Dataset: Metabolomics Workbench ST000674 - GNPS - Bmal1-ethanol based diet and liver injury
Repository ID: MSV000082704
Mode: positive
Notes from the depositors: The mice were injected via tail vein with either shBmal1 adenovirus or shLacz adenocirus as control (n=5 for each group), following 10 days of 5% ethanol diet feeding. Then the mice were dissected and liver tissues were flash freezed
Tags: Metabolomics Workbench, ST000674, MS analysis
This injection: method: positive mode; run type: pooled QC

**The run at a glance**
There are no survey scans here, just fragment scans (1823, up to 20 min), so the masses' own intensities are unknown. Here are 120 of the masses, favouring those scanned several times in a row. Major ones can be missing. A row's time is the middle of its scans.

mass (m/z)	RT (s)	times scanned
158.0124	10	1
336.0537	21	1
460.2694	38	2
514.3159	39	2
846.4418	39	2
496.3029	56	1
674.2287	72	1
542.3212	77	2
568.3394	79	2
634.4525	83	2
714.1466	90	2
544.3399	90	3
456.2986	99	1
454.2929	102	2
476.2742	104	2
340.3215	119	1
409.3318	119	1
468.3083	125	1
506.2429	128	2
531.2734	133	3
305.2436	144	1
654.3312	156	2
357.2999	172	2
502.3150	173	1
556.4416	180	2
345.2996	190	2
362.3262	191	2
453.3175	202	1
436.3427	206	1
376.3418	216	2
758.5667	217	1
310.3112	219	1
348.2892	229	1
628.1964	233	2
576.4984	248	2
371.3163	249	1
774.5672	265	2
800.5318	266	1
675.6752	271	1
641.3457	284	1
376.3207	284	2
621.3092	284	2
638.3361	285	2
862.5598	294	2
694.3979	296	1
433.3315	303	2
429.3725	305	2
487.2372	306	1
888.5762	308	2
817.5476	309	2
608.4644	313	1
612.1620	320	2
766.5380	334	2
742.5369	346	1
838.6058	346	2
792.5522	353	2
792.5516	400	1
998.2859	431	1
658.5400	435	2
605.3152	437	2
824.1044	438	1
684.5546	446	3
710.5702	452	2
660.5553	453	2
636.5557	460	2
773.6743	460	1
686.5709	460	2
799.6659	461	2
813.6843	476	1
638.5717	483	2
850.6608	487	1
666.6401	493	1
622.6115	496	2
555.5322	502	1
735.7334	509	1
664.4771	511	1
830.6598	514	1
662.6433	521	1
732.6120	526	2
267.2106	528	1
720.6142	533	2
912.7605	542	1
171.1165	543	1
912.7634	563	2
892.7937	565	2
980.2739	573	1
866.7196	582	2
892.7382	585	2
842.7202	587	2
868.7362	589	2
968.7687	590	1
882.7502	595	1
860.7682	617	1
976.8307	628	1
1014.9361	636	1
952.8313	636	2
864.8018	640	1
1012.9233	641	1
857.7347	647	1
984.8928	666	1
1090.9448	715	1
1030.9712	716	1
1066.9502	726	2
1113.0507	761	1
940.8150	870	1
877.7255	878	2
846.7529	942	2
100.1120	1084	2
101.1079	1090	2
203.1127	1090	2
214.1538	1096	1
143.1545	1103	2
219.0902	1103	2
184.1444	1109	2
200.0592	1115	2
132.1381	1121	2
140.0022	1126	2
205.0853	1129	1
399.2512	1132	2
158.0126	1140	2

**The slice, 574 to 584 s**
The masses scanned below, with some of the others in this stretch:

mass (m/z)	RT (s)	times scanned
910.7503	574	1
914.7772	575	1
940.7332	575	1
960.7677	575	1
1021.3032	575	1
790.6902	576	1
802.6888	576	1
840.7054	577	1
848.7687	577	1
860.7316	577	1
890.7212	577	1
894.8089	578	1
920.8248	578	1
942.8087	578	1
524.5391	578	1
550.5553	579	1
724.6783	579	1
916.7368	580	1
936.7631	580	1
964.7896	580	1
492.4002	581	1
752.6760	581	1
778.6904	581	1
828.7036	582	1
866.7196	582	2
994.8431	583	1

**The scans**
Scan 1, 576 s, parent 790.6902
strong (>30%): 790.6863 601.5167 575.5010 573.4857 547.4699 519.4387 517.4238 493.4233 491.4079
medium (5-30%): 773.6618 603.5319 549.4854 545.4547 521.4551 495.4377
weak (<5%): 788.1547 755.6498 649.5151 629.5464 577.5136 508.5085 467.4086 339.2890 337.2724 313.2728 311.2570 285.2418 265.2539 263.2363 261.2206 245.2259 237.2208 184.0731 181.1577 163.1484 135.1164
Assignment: Lipid: TG 46:3 (C49H88O6, [M+NH4]+).
Peak formulas, by exact mass: 790.6863 precursor; 773.6618 C49H89O6+ (loss of NH3); 603.5319 C39H71O4+; 601.5167 C39H69O4+; 575.5010 C37H67O4+; 573.4857 C37H65O4+; 549.4854 C35H65O4+; 547.4699 C35H63O4+; 545.4547 C35H61O4+; 521.4551 C33H61O4+; 519.4387 C33H59O4+; 517.4238 C33H57O4+; 495.4377 C31H59O4+; 493.4233 C31H57O4+; 491.4079 C31H55O4+; 339.2890 C21H39O3+; 337.2724 C21H37O3+; 263.2363 C18H31O+

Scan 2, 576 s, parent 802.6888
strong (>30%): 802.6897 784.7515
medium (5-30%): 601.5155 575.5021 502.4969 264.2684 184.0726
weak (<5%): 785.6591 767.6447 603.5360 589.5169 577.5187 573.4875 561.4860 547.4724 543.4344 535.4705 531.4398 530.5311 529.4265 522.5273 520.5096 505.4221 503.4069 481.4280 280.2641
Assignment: Ion formula probably C50H92NO6+.

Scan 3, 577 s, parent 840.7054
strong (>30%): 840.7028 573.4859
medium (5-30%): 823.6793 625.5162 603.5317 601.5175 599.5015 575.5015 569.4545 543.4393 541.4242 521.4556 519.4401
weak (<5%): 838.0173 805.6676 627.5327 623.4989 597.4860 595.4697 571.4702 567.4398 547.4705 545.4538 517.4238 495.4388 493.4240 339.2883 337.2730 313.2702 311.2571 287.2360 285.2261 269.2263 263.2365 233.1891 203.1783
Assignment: Lipid: TG 50:6 (C53H90O6, [M+NH4]+).
Peak formulas, by exact mass: 840.7028 precursor; 823.6793 C53H91O6+ (loss of NH3); 805.6676 C53H89O5+ (loss of H2O + NH3); 625.5162 C41H69O4+; 603.5317 C39H71O4+; 601.5175 C39H69O4+; 599.5015 C39H67O4+; 597.4860 C39H65O4+; 595.4697 C39H63O4+; 575.5015 C37H67O4+; 573.4859 C37H65O4+; 571.4702 C37H63O4+; 569.4545 C37H61O4+; 567.4398 C37H59O4+; 547.4705 C35H63O4+; 545.4538 C35H61O4+; 543.4393 C35H59O4+; 541.4242 C35H57O4+; 521.4556 C33H61O4+; 519.4401 C33H59O4+; 493.4240 C31H57O4+; 339.2883 C21H39O3+; 337.2730 C21H37O3+; 311.2571 C19H35O3+; 233.1891 C16H25O+

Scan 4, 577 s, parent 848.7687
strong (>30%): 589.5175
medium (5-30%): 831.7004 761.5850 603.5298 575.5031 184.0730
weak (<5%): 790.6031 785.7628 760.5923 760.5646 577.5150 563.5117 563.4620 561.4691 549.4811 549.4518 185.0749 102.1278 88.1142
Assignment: Ion C53H102NO6+, likely [M+NH4]+ of C53H98O6; structure open. Estimated probability 0.96. Class: Glycerolipids.
Peak formulas, by exact mass: 589.5175 C38H69O4+; 575.5031 C37H67O4+

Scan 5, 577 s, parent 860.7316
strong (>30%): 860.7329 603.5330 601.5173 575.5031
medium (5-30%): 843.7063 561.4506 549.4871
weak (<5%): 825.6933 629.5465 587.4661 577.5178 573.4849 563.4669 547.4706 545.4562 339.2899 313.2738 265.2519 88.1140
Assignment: Ion formula probably C53H98NO7+.
Peak formulas, by exact mass: 860.7329 precursor; 843.7063 C53H95O7+ (loss of NH3); 603.5330 C39H71O4+; 601.5173 C39H69O4+; 577.5178 C37H69O4+; 575.5031 C37H67O4+; 561.4506 C35H61O5+; 549.4871 C35H65O4+

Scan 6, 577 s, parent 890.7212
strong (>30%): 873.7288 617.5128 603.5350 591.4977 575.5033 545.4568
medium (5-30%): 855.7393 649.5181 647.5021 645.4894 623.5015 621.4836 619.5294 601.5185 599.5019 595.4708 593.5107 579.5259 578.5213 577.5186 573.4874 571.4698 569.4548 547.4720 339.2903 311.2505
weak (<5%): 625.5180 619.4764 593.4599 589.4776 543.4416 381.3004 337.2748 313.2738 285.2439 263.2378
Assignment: Ion formula probably C57H96NO6+.
Peak formulas, by exact mass: 649.5181 C43H69O4+; 647.5021 C43H67O4+; 645.4894 C43H65O4+; 623.5015 C41H67O4+; 619.5294 C39H71O5+; 617.5128 C39H69O5+; 603.5350 C39H71O4+; 601.5185 C39H69O4+; 599.5019 C39H67O4+; 595.4708 C39H63O4+; 593.5107 C37H69O5+; 593.4599 C39H61O4+; 591.4977 C37H67O5+; 577.5186 C37H69O4+; 575.5033 C37H67O4+; 573.4874 C37H65O4+; 571.4698 C37H63O4+; 569.4548 C37H61O4+; 547.4720 C35H63O4+; 545.4568 C35H61O4+; 339.2903 C21H39O3+; 337.2748 C21H37O3+

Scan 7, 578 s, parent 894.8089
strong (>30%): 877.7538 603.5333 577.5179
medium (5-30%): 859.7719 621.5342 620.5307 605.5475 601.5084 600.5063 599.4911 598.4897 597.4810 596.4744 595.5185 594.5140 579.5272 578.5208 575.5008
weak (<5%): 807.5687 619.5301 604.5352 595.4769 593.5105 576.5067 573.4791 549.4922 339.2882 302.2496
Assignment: Ion formula probably C55H108NO7+.

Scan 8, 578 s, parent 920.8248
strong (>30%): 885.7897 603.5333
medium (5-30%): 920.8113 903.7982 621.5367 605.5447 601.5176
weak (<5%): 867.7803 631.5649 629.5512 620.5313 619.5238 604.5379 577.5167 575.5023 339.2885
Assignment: Ion formula probably C57H110NO7+.
Peak formulas, by exact mass: 903.7982 C57H107O7+ (loss of NH3); 885.7897 C57H105O6+ (loss of H2O + NH3); 603.5333 C39H71O4+; 575.5023 C37H67O4+

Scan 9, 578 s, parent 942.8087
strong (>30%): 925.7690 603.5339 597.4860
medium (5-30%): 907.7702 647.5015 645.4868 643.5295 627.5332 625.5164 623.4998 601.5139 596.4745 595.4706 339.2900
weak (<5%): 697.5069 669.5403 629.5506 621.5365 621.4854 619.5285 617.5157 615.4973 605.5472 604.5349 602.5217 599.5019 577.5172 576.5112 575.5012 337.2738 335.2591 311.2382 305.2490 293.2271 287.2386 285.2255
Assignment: The ion is C57H109NNaO7+. This ion alone may not settle the call. Estimated probability 0.96.
Peak formulas, by exact mass: 643.5295 C39H72NaO5+; 627.5332 C39H72NaO4+; 625.5164 C39H70NaO4+; 601.5139 C37H70NaO4+; 597.4860 C37H66NaO4+; 339.2900 C21H39O3+; 305.2490 C20H33O2+

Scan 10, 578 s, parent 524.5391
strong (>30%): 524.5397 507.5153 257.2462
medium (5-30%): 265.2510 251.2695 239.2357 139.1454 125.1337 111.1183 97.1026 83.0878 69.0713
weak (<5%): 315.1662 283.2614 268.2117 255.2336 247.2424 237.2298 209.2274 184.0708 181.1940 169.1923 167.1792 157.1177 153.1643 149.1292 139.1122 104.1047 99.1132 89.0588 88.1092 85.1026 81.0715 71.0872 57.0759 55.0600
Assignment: Ion C34H70NO2+, likely [M+NH4]+ of C34H66O2; structure open. Estimated probability 0.96. Class: Fatty Acyls.
Ranked candidates for C34H66O2 [M+NH4]+: CCCCCCCCCC=CCCCCCCCOC(=O)CCCCCCCCCCCCCCC (in silico), p=0.14; not listed, p=0.86
Peak formulas, by exact mass: 524.5397 precursor; 507.5153 C34H67O2+ (loss of NH3); 265.2510 C18H33O+; 257.2462 C16H33O2+; 239.2357 C16H31O+; 181.1940 C13H25+; 125.1337 C9H17+

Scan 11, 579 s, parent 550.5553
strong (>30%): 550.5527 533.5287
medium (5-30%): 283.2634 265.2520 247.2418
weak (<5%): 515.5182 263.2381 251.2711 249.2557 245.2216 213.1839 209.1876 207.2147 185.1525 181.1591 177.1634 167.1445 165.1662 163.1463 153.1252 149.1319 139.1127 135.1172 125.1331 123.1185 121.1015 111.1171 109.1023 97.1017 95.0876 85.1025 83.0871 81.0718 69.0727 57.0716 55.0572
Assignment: The ion is C36H72NO2+. Estimated probability 1.00.
Peak formulas, by exact mass: 550.5527 precursor; 533.5287 C36H69O2+ (loss of NH3); 283.2634 C18H35O2+; 265.2520 C18H33O+; 247.2418 C18H31+

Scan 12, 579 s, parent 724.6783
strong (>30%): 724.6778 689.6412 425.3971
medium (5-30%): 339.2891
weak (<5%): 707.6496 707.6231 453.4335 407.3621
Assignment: Level 3: DG 18:1_24:0 | C45H86O5 | [M+NH4]+.
Peak formulas, by exact mass: 724.6778 precursor; 689.6412 C45H85O4+ (loss of H2O + NH3); 425.3971 C27H53O3+; 339.2891 C21H39O3+

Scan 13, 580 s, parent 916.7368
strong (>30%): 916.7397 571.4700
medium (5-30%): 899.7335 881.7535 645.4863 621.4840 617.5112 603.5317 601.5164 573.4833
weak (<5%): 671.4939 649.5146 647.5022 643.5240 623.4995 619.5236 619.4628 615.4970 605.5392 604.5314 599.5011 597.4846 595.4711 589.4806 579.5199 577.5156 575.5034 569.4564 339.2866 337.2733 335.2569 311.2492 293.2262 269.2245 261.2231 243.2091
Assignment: The ion is C59H98NO6+. Estimated probability 0.97. Class: Glycerolipids.
Peak formulas, by exact mass: 916.7397 precursor; 899.7335 C59H97NO5+•; 647.5022 C43H67O4+; 645.4863 C43H65O4+; 623.4995 C41H67O4+; 621.4840 C41H65O4+; 617.5112 C39H69O5+; 615.4970 C39H67O5+; 605.5392 C38H71NO4+•; 604.5314 C38H70NO4+; 603.5317 C39H71O4+; 601.5164 C39H69O4+; 599.5011 C39H67O4+; 597.4846 C39H65O4+; 595.4711 C39H63O4+; 577.5156 C37H69O4+; 571.4700 C37H63O4+; 337.2733 C21H37O3+

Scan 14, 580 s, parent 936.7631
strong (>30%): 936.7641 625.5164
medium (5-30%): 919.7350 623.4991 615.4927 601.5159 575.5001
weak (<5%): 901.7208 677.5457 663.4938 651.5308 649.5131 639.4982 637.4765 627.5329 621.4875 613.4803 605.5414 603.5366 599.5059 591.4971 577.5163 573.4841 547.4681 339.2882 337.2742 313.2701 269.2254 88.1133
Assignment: Ion formula probably C59H102NO7+.
Peak formulas, by exact mass: 936.7641 precursor; 919.7350 C59H99O7+ (loss of NH3); 625.5164 C41H69O4+; 601.5159 C39H69O4+; 575.5001 C37H67O4+; 339.2882 C21H39O3+

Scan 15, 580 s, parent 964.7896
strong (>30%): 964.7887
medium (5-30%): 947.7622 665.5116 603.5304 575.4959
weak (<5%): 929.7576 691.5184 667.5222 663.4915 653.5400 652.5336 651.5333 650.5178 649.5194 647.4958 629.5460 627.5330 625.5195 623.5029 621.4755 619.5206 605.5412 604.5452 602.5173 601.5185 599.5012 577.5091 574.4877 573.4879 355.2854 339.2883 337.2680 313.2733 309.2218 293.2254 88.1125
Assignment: Ion formula probably C59H107NNaO7+. This ion alone may not settle the call. Estimated probability 0.74.
Peak formulas, by exact mass: 964.7887 precursor; 947.7622 C59H104NaO7+ (loss of NH3); 665.5116 C41H70NaO5+; 652.5336 C42H70NO4+; 649.5194 C41H70NaO4+; 629.5460 C39H74NaO4+; 621.4755 C37H65O7+; 619.5206 C38H69NO5+•; 603.5304 C37H72NaO4+; 602.5173 C38H68NO4+; 355.2854 C21H39O4+; 313.2733 C19H37O3+; 309.2218 C22H29O+; 88.1125 C5H14N+

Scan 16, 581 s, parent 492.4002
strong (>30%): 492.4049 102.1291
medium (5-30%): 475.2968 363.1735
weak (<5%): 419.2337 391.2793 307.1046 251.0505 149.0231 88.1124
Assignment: Ion formula probably C30H54NO4+. A better scan would help confirm this.

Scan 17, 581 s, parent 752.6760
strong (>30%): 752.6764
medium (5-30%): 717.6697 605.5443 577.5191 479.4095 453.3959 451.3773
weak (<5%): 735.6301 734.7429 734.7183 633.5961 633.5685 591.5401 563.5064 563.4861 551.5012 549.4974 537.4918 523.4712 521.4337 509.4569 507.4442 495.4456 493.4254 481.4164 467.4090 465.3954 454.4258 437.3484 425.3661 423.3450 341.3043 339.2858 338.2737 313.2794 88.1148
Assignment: triacylglycerol; TG 43:1; C46H86O6; [M+NH4]+.
Peak formulas, by exact mass: 752.6764 precursor; 633.5961 C45H77O+; 577.5191 C37H69O4+; 563.5064 C36H67O4+; 551.5012 C35H67O4+; 537.4918 C34H65O4+; 523.4712 C33H63O4+; 509.4569 C32H61O4+; 507.4442 C32H59O4+; 493.4254 C31H57O4+; 479.4095 C30H55O4+; 465.3954 C29H53O4+; 454.4258 C28H56NO3+; 453.3959 C28H53O4+; 451.3773 C28H51O4+; 423.3450 C26H47O4+; 341.3043 C21H41O3+

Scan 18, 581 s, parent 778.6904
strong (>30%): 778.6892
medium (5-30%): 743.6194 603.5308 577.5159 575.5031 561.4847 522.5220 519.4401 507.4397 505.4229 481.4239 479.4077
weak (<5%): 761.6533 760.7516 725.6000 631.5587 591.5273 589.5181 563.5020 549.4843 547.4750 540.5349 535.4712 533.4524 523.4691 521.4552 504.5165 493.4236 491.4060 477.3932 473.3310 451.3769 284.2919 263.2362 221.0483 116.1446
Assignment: The ion is C48H92NO6+. Estimated probability 1.00. Class: Glycerolipids.
Peak formulas, by exact mass: 778.6892 precursor; 589.5181 C38H69O4+; 577.5159 C37H69O4+; 575.5031 C37H67O4+; 563.5020 C36H67O4+; 561.4847 C36H65O4+; 549.4843 C35H65O4+; 547.4750 C35H63O4+; 540.5349 C34H70NO3+; 535.4712 C34H63O4+; 522.5220 C34H68NO2+; 521.4552 C33H61O4+; 519.4401 C33H59O4+; 507.4397 C32H59O4+; 505.4229 C32H57O4+; 504.5165 C34H66NO+; 493.4236 C31H57O4+; 481.4239 C30H57O4+; 479.4077 C30H55O4+; 477.3932 C30H53O4+; 263.2362 C18H31O+

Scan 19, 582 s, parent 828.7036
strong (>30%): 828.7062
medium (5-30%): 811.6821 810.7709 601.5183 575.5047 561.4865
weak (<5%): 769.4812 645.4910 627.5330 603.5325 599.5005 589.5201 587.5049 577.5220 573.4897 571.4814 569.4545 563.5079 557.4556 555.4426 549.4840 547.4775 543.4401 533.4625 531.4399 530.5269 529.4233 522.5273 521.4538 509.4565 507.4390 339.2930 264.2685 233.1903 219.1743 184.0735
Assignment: Level 3: TG 49:5 | C52H90O6 | [M+NH4]+.
Peak formulas, by exact mass: 828.7062 precursor; 811.6821 C52H91O6+ (loss of NH3); 627.5330 C41H71O4+; 603.5325 C39H71O4+; 601.5183 C39H69O4+; 599.5005 C39H67O4+; 589.5201 C38H69O4+; 587.5049 C38H67O4+; 575.5047 C37H67O4+; 573.4897 C37H65O4+; 569.4545 C37H61O4+; 561.4865 C36H65O4+; 557.4556 C36H61O4+; 555.4426 C36H59O4+; 543.4401 C35H59O4+; 531.4399 C34H59O4+; 530.5269 C36H68NO+; 529.4233 C34H57O4+; 522.5273 C34H68NO2+; 521.4538 C33H61O4+; 509.4565 C32H61O4+; 507.4390 C32H59O4+; 264.2685 C18H34N+; 233.1903 C16H25O+; 219.1743 C15H23O+

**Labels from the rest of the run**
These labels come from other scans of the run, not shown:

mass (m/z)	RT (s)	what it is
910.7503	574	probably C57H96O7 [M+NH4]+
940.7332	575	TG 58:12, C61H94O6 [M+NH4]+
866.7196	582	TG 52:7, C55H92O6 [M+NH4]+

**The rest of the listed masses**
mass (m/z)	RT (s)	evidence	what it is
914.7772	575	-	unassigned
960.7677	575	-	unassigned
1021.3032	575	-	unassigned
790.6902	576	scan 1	TG 46:3, C49H88O6 [M+NH4]+
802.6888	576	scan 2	tentatively C50H92NO6+
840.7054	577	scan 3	TG 50:6, C53H90O6 [M+NH4]+
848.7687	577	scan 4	probably C53H98O6 [M+NH4]+
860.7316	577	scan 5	tentatively C53H98NO7+
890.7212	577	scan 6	tentatively C57H96NO6+
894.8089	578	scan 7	tentatively C55H108NO7+
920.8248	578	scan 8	tentatively C57H110NO7+
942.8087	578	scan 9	probably C57H109NNaO7+
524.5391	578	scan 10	probably C34H66O2 [M+NH4]+
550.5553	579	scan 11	C36H72NO2+
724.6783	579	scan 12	DG 18:1_24:0, C45H86O5 [M+NH4]+
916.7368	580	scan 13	C59H98NO6+
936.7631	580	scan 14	tentatively C59H102NO7+
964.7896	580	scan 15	tentatively C59H107NNaO7+
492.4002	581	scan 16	tentatively C30H54NO4+
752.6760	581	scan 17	TG 43:1, C46H86O6 [M+NH4]+
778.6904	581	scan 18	C48H92NO6+
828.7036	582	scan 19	TG 49:5, C52H90O6 [M+NH4]+
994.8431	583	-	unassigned